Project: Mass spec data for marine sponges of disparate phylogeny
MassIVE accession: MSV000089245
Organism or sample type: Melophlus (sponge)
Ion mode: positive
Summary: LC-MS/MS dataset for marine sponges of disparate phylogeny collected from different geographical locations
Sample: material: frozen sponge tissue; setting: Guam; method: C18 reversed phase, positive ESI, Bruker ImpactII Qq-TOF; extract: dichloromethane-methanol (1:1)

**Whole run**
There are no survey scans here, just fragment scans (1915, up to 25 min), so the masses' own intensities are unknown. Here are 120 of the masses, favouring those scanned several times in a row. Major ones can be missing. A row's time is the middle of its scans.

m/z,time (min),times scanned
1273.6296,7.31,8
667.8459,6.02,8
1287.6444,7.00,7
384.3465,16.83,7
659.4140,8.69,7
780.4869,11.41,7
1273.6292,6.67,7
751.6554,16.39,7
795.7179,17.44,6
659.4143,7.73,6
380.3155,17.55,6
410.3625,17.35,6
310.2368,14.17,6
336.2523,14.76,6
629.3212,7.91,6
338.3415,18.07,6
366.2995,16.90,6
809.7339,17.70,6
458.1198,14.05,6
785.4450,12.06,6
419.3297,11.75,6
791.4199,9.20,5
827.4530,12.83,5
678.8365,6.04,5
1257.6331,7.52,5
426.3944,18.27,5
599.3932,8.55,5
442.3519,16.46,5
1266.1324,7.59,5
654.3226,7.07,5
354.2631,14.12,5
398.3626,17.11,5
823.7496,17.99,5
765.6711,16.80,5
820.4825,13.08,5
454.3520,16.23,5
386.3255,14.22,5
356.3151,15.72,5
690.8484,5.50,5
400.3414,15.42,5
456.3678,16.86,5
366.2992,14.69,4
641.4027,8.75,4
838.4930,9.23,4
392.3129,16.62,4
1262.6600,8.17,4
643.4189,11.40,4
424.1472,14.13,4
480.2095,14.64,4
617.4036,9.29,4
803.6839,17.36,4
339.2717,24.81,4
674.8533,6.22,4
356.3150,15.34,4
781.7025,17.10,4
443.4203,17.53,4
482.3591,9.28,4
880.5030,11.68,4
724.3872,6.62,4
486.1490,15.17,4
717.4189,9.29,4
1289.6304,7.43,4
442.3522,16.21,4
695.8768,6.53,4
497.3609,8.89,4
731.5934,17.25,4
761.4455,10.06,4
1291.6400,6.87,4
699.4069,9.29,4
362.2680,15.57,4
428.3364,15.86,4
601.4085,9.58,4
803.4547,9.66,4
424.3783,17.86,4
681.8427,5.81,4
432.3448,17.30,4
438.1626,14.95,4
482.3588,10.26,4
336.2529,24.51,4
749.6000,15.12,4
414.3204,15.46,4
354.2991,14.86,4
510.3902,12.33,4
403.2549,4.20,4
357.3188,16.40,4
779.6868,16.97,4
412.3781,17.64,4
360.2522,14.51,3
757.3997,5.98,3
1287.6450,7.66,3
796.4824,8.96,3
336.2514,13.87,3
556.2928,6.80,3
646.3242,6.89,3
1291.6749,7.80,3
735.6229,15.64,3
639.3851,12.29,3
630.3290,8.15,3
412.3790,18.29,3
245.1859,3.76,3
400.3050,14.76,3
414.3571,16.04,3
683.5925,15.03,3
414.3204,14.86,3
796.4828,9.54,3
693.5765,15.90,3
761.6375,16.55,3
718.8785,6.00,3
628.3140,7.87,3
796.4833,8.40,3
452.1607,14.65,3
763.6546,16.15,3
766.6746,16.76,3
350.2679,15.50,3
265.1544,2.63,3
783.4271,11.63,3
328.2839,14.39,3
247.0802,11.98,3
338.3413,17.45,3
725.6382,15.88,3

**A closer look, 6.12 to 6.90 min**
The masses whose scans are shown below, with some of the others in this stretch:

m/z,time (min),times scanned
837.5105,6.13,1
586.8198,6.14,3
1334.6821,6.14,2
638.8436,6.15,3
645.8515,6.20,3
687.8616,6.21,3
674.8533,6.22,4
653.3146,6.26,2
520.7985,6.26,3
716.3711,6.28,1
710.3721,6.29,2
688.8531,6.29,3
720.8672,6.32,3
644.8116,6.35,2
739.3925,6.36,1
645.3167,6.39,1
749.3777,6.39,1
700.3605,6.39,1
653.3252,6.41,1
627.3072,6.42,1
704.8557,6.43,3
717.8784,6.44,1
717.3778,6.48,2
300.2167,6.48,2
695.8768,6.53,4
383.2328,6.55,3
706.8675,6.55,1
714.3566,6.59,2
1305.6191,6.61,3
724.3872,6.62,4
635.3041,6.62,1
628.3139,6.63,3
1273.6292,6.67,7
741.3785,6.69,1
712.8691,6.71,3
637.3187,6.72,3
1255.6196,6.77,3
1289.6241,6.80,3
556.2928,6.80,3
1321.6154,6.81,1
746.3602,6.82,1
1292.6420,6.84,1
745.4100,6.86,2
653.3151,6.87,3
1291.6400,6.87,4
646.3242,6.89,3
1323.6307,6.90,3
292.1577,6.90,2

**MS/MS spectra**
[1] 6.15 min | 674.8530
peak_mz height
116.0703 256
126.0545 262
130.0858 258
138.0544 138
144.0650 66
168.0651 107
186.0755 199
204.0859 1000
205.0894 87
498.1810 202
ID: By mass alone: 168.0651 C8H10NO3+, 144.0650 C6H10NO3+, 130.0858 C6H12NO2+, 116.0703 C5H10NO2+.

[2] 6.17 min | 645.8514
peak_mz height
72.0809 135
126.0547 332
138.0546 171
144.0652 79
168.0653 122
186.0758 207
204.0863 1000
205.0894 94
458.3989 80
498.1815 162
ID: By mass alone: 168.0653 C8H10NO3+, 144.0652 C6H10NO3+, 138.0546 C7H8NO2+, 126.0547 C6H8NO2+, 72.0809 C4H10N+.

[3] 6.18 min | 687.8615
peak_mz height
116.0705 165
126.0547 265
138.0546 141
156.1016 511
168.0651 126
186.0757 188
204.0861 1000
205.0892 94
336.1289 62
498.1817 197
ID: By mass alone: 168.0651 C8H10NO3+, 156.1016 C8H14NO2+, 138.0546 C7H8NO2+, 126.0547 C6H8NO2+, 116.0705 C5H10NO2+.

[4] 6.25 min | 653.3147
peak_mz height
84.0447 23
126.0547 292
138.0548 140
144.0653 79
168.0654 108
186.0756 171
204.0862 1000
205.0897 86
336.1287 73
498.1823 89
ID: By mass alone: 168.0654 C8H10NO3+, 144.0653 C6H10NO3+, 138.0548 C7H8NO2+, 126.0547 C6H8NO2+.

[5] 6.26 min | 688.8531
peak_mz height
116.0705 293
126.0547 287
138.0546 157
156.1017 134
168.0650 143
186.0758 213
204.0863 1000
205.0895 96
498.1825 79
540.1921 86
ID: By mass alone: 156.1017 C8H14NO2+, 138.0546 C7H8NO2+, 126.0547 C6H8NO2+, 116.0705 C5H10NO2+.

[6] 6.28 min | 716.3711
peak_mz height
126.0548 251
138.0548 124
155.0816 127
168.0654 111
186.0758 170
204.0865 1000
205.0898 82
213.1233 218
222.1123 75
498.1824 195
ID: By mass alone: 168.0654 C8H10NO3+, 138.0548 C7H8NO2+, 126.0548 C6H8NO2+.

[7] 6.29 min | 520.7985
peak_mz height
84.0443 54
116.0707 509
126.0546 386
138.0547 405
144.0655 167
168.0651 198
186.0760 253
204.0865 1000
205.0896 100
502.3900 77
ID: By mass alone: 168.0651 C8H10NO3+, 144.0655 C6H10NO3+, 138.0547 C7H8NO2+, 126.0546 C6H8NO2+, 116.0707 C5H10NO2+, 84.0443 C4H6NO+.

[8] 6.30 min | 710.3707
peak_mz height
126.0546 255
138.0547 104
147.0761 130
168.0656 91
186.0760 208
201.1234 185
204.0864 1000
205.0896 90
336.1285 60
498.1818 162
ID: By mass alone: 168.0656 C8H10NO3+, 147.0761 C5H11N2O3+, 138.0547 C7H8NO2+, 126.0546 C6H8NO2+.

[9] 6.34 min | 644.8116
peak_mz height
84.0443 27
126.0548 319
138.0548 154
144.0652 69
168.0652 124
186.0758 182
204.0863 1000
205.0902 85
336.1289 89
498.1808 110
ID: By mass alone: 168.0652 C8H10NO3+, 144.0652 C6H10NO3+, 138.0548 C7H8NO2+, 126.0548 C6H8NO2+.

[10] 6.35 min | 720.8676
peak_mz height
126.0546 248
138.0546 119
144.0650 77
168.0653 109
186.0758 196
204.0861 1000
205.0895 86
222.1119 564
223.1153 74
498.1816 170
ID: By mass alone: 168.0653 C8H10NO3+, 144.0650 C6H10NO3+, 138.0546 C7H8NO2+, 126.0546 C6H8NO2+.

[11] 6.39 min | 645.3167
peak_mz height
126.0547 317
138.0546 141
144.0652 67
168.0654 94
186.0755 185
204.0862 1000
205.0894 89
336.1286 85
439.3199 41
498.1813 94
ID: By mass alone: 168.0654 C8H10NO3+, 144.0652 C6H10NO3+, 138.0546 C7H8NO2+, 126.0547 C6H8NO2+.

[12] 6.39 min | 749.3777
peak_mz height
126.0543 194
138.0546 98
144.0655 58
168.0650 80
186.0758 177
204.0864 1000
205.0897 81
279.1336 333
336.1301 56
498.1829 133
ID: By mass alone: 144.0655 C6H10NO3+, 138.0546 C7H8NO2+.

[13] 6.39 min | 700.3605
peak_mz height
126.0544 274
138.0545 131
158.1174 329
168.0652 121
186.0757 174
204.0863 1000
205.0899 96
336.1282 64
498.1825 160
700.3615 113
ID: By mass alone: 168.0652 C8H10NO3+, 158.1174 C8H16NO2+.

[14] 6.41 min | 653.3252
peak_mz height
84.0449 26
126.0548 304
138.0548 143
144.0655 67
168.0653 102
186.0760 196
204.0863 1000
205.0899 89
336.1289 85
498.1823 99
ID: By mass alone: 168.0653 C8H10NO3+, 144.0655 C6H10NO3+, 138.0548 C7H8NO2+, 126.0548 C6H8NO2+.

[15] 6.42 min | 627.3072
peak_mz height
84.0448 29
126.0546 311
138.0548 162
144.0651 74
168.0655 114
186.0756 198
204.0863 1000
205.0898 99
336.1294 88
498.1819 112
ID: By mass alone: 168.0655 C8H10NO3+, 144.0651 C6H10NO3+, 138.0548 C7H8NO2+, 126.0546 C6H8NO2+.

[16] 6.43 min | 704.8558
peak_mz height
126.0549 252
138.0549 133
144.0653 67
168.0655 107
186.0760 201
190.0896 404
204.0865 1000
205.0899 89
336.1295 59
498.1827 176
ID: By mass alone: 168.0655 C8H10NO3+, 144.0653 C6H10NO3+, 138.0549 C7H8NO2+, 126.0549 C6H8NO2+.

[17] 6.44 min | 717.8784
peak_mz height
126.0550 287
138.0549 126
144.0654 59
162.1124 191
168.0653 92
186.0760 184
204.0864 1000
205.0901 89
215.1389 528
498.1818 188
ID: By mass alone: 168.0653 C8H10NO3+, 162.1124 C7H16NO3+, 144.0654 C6H10NO3+, 138.0549 C7H8NO2+, 126.0550 C6H8NO2+.

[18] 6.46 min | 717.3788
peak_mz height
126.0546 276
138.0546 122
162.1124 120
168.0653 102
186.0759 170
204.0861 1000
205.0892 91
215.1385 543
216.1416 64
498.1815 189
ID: By mass alone: 168.0653 C8H10NO3+, 162.1124 C7H16NO3+, 138.0546 C7H8NO2+, 126.0546 C6H8NO2+.

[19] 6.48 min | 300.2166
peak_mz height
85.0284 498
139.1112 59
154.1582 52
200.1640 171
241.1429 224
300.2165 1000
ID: The ion is C16H30NO4+. Confidence 0.99.
Peaks: 85.0284 = C4H5O2+ | 139.1112 = C9H15O+ (loss of C7H15NO3) | 154.1582 = C10H20N+ (loss of C6H10O4) | 200.1640 = C11H22NO2+ (loss of C5H8O2) | 241.1429 = C13H21O4+ (loss of C3H9N) | 300.2165 = C16H30NO4+ (precursor)

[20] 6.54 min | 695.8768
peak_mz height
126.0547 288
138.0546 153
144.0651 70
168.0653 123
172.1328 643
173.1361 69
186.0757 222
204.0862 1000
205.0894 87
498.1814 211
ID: By mass alone: 172.1328 C9H18NO2+, 168.0653 C8H10NO3+, 144.0651 C6H10NO3+, 138.0546 C7H8NO2+, 126.0547 C6H8NO2+.

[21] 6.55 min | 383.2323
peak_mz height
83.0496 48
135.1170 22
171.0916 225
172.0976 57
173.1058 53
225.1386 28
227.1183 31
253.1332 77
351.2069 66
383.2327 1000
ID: C23H31N2O3+; most likely C23H30N2O3 as [M+H]+. No structure assigned. Confidence 0.81.
Peaks: 83.0496 = C5H7O+ | 135.1170 = C10H15+ | 171.0916 = C11H11N2+ | 225.1386 = C15H17N2+ (loss of C8H14O3) | 227.1183 = C14H15N2O+ (loss of C9H16O2) | 253.1332 = C16H17N2O+ (loss of C7H14O2) | 351.2069 = C22H27N2O2+ (loss of CH4O) | 383.2327 = C23H31N2O3+ (precursor)

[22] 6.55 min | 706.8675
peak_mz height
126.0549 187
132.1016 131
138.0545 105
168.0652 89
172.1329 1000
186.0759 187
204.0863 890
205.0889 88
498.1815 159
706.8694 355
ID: By mass alone: 172.1329 C9H18NO2+, 168.0652 C8H10NO3+, 132.1016 C6H14NO2+, 126.0549 C6H8NO2+.

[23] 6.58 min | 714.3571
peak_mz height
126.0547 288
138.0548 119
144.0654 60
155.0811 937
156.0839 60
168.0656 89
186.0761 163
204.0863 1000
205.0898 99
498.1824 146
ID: By mass alone: 168.0656 C8H10NO3+, 155.0811 C7H11N2O2+, 144.0654 C6H10NO3+, 138.0548 C7H8NO2+, 126.0547 C6H8NO2+.

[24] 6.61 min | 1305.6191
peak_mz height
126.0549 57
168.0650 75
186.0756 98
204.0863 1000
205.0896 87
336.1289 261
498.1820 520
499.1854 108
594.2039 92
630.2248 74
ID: Level 3: related to the [M+H]+ ion of Sarasinoside E, CC(=O)NC1C(OC2COC(OC3CCC4(C)C5CC(O)C6(C)C(=C5CCC4(O)C3(C)C)CCC6C(C)CC(=O)C=C(C)C)C(OC3OC(COC4OCC(O)C(O)C4OC4OC(CO)C(O)C(O)C4O)C(O)C(O)C3NC(C)=O)C2O)OC(CO)C(O)C1O, with +O -H2 (+13.9793 Da). So [M+H]+ of C61H96N2O28. Probably CH2 oxidized to a carbonyl; the site is not known.
Peaks: 126.0549 = C6H8NO2+ | 168.0650 = C8H10NO3+ | 186.0756 = C8H12NO4+ | 204.0863 = C8H14NO5+ | 336.1289 = C13H22NO9+

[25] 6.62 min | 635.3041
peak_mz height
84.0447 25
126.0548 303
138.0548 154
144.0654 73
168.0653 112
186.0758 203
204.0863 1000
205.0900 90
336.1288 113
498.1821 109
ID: By mass alone: 168.0653 C8H10NO3+, 144.0654 C6H10NO3+, 138.0548 C7H8NO2+, 126.0548 C6H8NO2+.

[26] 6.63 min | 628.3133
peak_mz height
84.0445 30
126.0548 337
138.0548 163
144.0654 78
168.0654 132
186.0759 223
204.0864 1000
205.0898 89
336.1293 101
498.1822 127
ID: By mass alone: 168.0654 C8H10NO3+, 144.0654 C6H10NO3+, 138.0548 C7H8NO2+, 126.0548 C6H8NO2+.

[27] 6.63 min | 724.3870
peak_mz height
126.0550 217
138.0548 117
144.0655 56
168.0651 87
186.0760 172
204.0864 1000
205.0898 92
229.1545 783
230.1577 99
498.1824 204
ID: Best ion formula, uncertain: C37H58NO13+. Confidence 0.51.
Peaks: 126.0550 = C6H8NO2+ | 138.0548 = C7H8NO2+ | 144.0655 = C6H10NO3+ | 168.0651 = C8H10NO3+ | 186.0760 = C8H12NO4+ | 204.0864 = C8H14NO5+

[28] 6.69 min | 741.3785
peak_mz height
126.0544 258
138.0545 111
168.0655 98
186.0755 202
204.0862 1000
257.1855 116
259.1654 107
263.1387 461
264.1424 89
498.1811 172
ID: Best ion formula, uncertain: C36H57N2O14+. Confidence 0.51.
Peaks: 126.0544 = C6H8NO2+ | 138.0545 = C7H8NO2+ | 168.0655 = C8H10NO3+ | 186.0755 = C8H12NO4+ | 204.0862 = C8H14NO5+ | 257.1855 = C13H25N2O3+ | 259.1654 = C12H23N2O4+ | 263.1387 = C14H19N2O3+ | 498.1811 = C19H32NO14+

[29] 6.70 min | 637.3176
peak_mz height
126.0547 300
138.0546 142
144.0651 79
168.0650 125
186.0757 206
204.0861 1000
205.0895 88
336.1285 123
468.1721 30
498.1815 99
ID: By mass alone: 144.0651 C6H10NO3+, 138.0546 C7H8NO2+, 126.0547 C6H8NO2+.

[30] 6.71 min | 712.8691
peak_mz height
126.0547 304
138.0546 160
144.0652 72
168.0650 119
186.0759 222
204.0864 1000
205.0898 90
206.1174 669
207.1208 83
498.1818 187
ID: By mass alone: 144.0652 C6H10NO3+, 138.0546 C7H8NO2+, 126.0547 C6H8NO2+.

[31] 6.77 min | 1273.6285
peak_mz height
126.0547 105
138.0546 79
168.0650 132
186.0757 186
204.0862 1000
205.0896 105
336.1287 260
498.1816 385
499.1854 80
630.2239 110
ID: The ion is C61H97N2O26+. Confidence 0.95. Class: Organooxygen compounds.
Peaks: 126.0547 = C6H8NO2+ | 138.0546 = C7H8NO2+ | 168.0650 = C8H10NO3+ | 186.0757 = C8H12NO4+ | 204.0862 = C8H14NO5+ | 336.1287 = C13H22NO9+

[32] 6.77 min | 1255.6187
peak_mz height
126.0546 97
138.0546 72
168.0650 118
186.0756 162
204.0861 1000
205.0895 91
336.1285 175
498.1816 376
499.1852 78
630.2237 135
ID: Tentatively Sarasinoside M2, CC(=O)NC1C(OC2COC(OC3CCC4(C)C5=CCC6(C)C(=C(CCC4C3(C)C)O5)CCC6C(C)CC(=O)C=C(C)C)C(OC3OC(COC4OCC(O)C(O)C4OC4OC(CO)C(O)C(O)C4O)C(O)C(O)C3NC(C)=O)C2O)OC(CO)C(O)C1O or a related isomer (C61H96N2O26, [M+H-H2O]+). Confidence 0.63.
Peaks: 126.0546 = C6H8NO2+ | 138.0546 = C7H8NO2+ | 168.0650 = C8H10NO3+ | 186.0756 = C8H12NO4+ | 204.0861 = C8H14NO5+ | 336.1285 = C13H22NO9+

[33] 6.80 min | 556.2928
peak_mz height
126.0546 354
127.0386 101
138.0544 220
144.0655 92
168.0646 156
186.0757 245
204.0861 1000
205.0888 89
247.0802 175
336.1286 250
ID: By mass alone: 144.0655 C6H10NO3+, 127.0386 C6H7O3+. Formula candidates: C24H46NO13+ 0.42.

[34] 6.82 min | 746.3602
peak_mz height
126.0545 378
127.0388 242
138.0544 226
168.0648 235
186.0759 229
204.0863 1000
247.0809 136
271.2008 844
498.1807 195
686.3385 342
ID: Mass differences fit C2H4O2 to 686.3385. By mass alone: 127.0388 C6H7O3+.

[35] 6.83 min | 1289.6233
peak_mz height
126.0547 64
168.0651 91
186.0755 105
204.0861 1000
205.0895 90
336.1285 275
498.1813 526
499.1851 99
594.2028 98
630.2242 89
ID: The ion is C61H97N2O27+. Confidence 0.93.
Peaks: 126.0547 = C6H8NO2+ | 168.0651 = C8H10NO3+ | 186.0755 = C8H12NO4+ | 204.0861 = C8H14NO5+ | 336.1285 = C13H22NO9+

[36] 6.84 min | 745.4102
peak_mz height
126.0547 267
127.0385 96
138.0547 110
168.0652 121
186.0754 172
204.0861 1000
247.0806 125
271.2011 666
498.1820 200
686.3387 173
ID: Mass differences fit C3H9N to 686.3387. By mass alone: 168.0652 C8H10NO3+, 138.0547 C7H8NO2+, 126.0547 C6H8NO2+.

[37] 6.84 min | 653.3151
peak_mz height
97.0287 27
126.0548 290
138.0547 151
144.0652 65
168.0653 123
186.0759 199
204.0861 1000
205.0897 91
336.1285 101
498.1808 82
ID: By mass alone: 168.0653 C8H10NO3+, 144.0652 C6H10NO3+, 138.0547 C7H8NO2+, 126.0548 C6H8NO2+.

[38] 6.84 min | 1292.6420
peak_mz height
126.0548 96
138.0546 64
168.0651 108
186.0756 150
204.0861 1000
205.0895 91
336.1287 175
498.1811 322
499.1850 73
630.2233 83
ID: The ion is C61H99N2O27+. What was isolated is the M+1 isotope of that ion. Confidence 0.97.

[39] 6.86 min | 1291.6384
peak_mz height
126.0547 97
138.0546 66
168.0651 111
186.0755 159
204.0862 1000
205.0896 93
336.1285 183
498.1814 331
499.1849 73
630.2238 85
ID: Best ion formula, uncertain: C61H97N2O27+. What was isolated is the M+2 isotope of that ion. Confidence 0.85.

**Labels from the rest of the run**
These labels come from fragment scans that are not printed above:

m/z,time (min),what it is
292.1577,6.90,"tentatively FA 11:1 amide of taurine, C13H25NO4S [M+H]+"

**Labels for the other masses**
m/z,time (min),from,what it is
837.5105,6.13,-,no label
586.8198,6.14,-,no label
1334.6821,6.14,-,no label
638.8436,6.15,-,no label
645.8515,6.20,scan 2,no label
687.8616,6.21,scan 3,no label
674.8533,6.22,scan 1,no label
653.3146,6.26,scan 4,no label
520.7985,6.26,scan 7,no label
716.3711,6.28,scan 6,no label
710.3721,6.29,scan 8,no label
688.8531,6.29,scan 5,no label
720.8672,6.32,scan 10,no label
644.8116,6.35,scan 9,no label
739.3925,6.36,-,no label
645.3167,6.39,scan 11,no label
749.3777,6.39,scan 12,no label
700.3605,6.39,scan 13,no label
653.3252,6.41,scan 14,no label
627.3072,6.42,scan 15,no label
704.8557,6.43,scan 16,no label
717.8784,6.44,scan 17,no label
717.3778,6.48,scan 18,no label
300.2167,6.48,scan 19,C16H30NO4+
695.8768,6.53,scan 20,no label
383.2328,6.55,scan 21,probably C23H30N2O3 [M+H]+
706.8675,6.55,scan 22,no label
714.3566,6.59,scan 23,no label
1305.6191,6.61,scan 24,probably C61H96N2O28 [M+H]+
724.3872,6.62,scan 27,tentatively C37H58NO13+
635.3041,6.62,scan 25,no label
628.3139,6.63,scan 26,no label
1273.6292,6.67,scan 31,C61H97N2O26+
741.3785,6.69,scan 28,tentatively C36H57N2O14+
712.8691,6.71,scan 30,no label
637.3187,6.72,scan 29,no label
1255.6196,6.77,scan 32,"tentatively Sarasinoside M2 or an isomer, C61H96N2O26 [M+H-H2O]+"
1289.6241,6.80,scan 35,C61H97N2O27+
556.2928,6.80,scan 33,no label
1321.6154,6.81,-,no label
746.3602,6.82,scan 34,no label
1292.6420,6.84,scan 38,perhaps an isotope peak of C61H99N2O27+
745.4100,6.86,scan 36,no label
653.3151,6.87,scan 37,no label
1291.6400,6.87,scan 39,perhaps an isotope peak of C61H97N2O27+
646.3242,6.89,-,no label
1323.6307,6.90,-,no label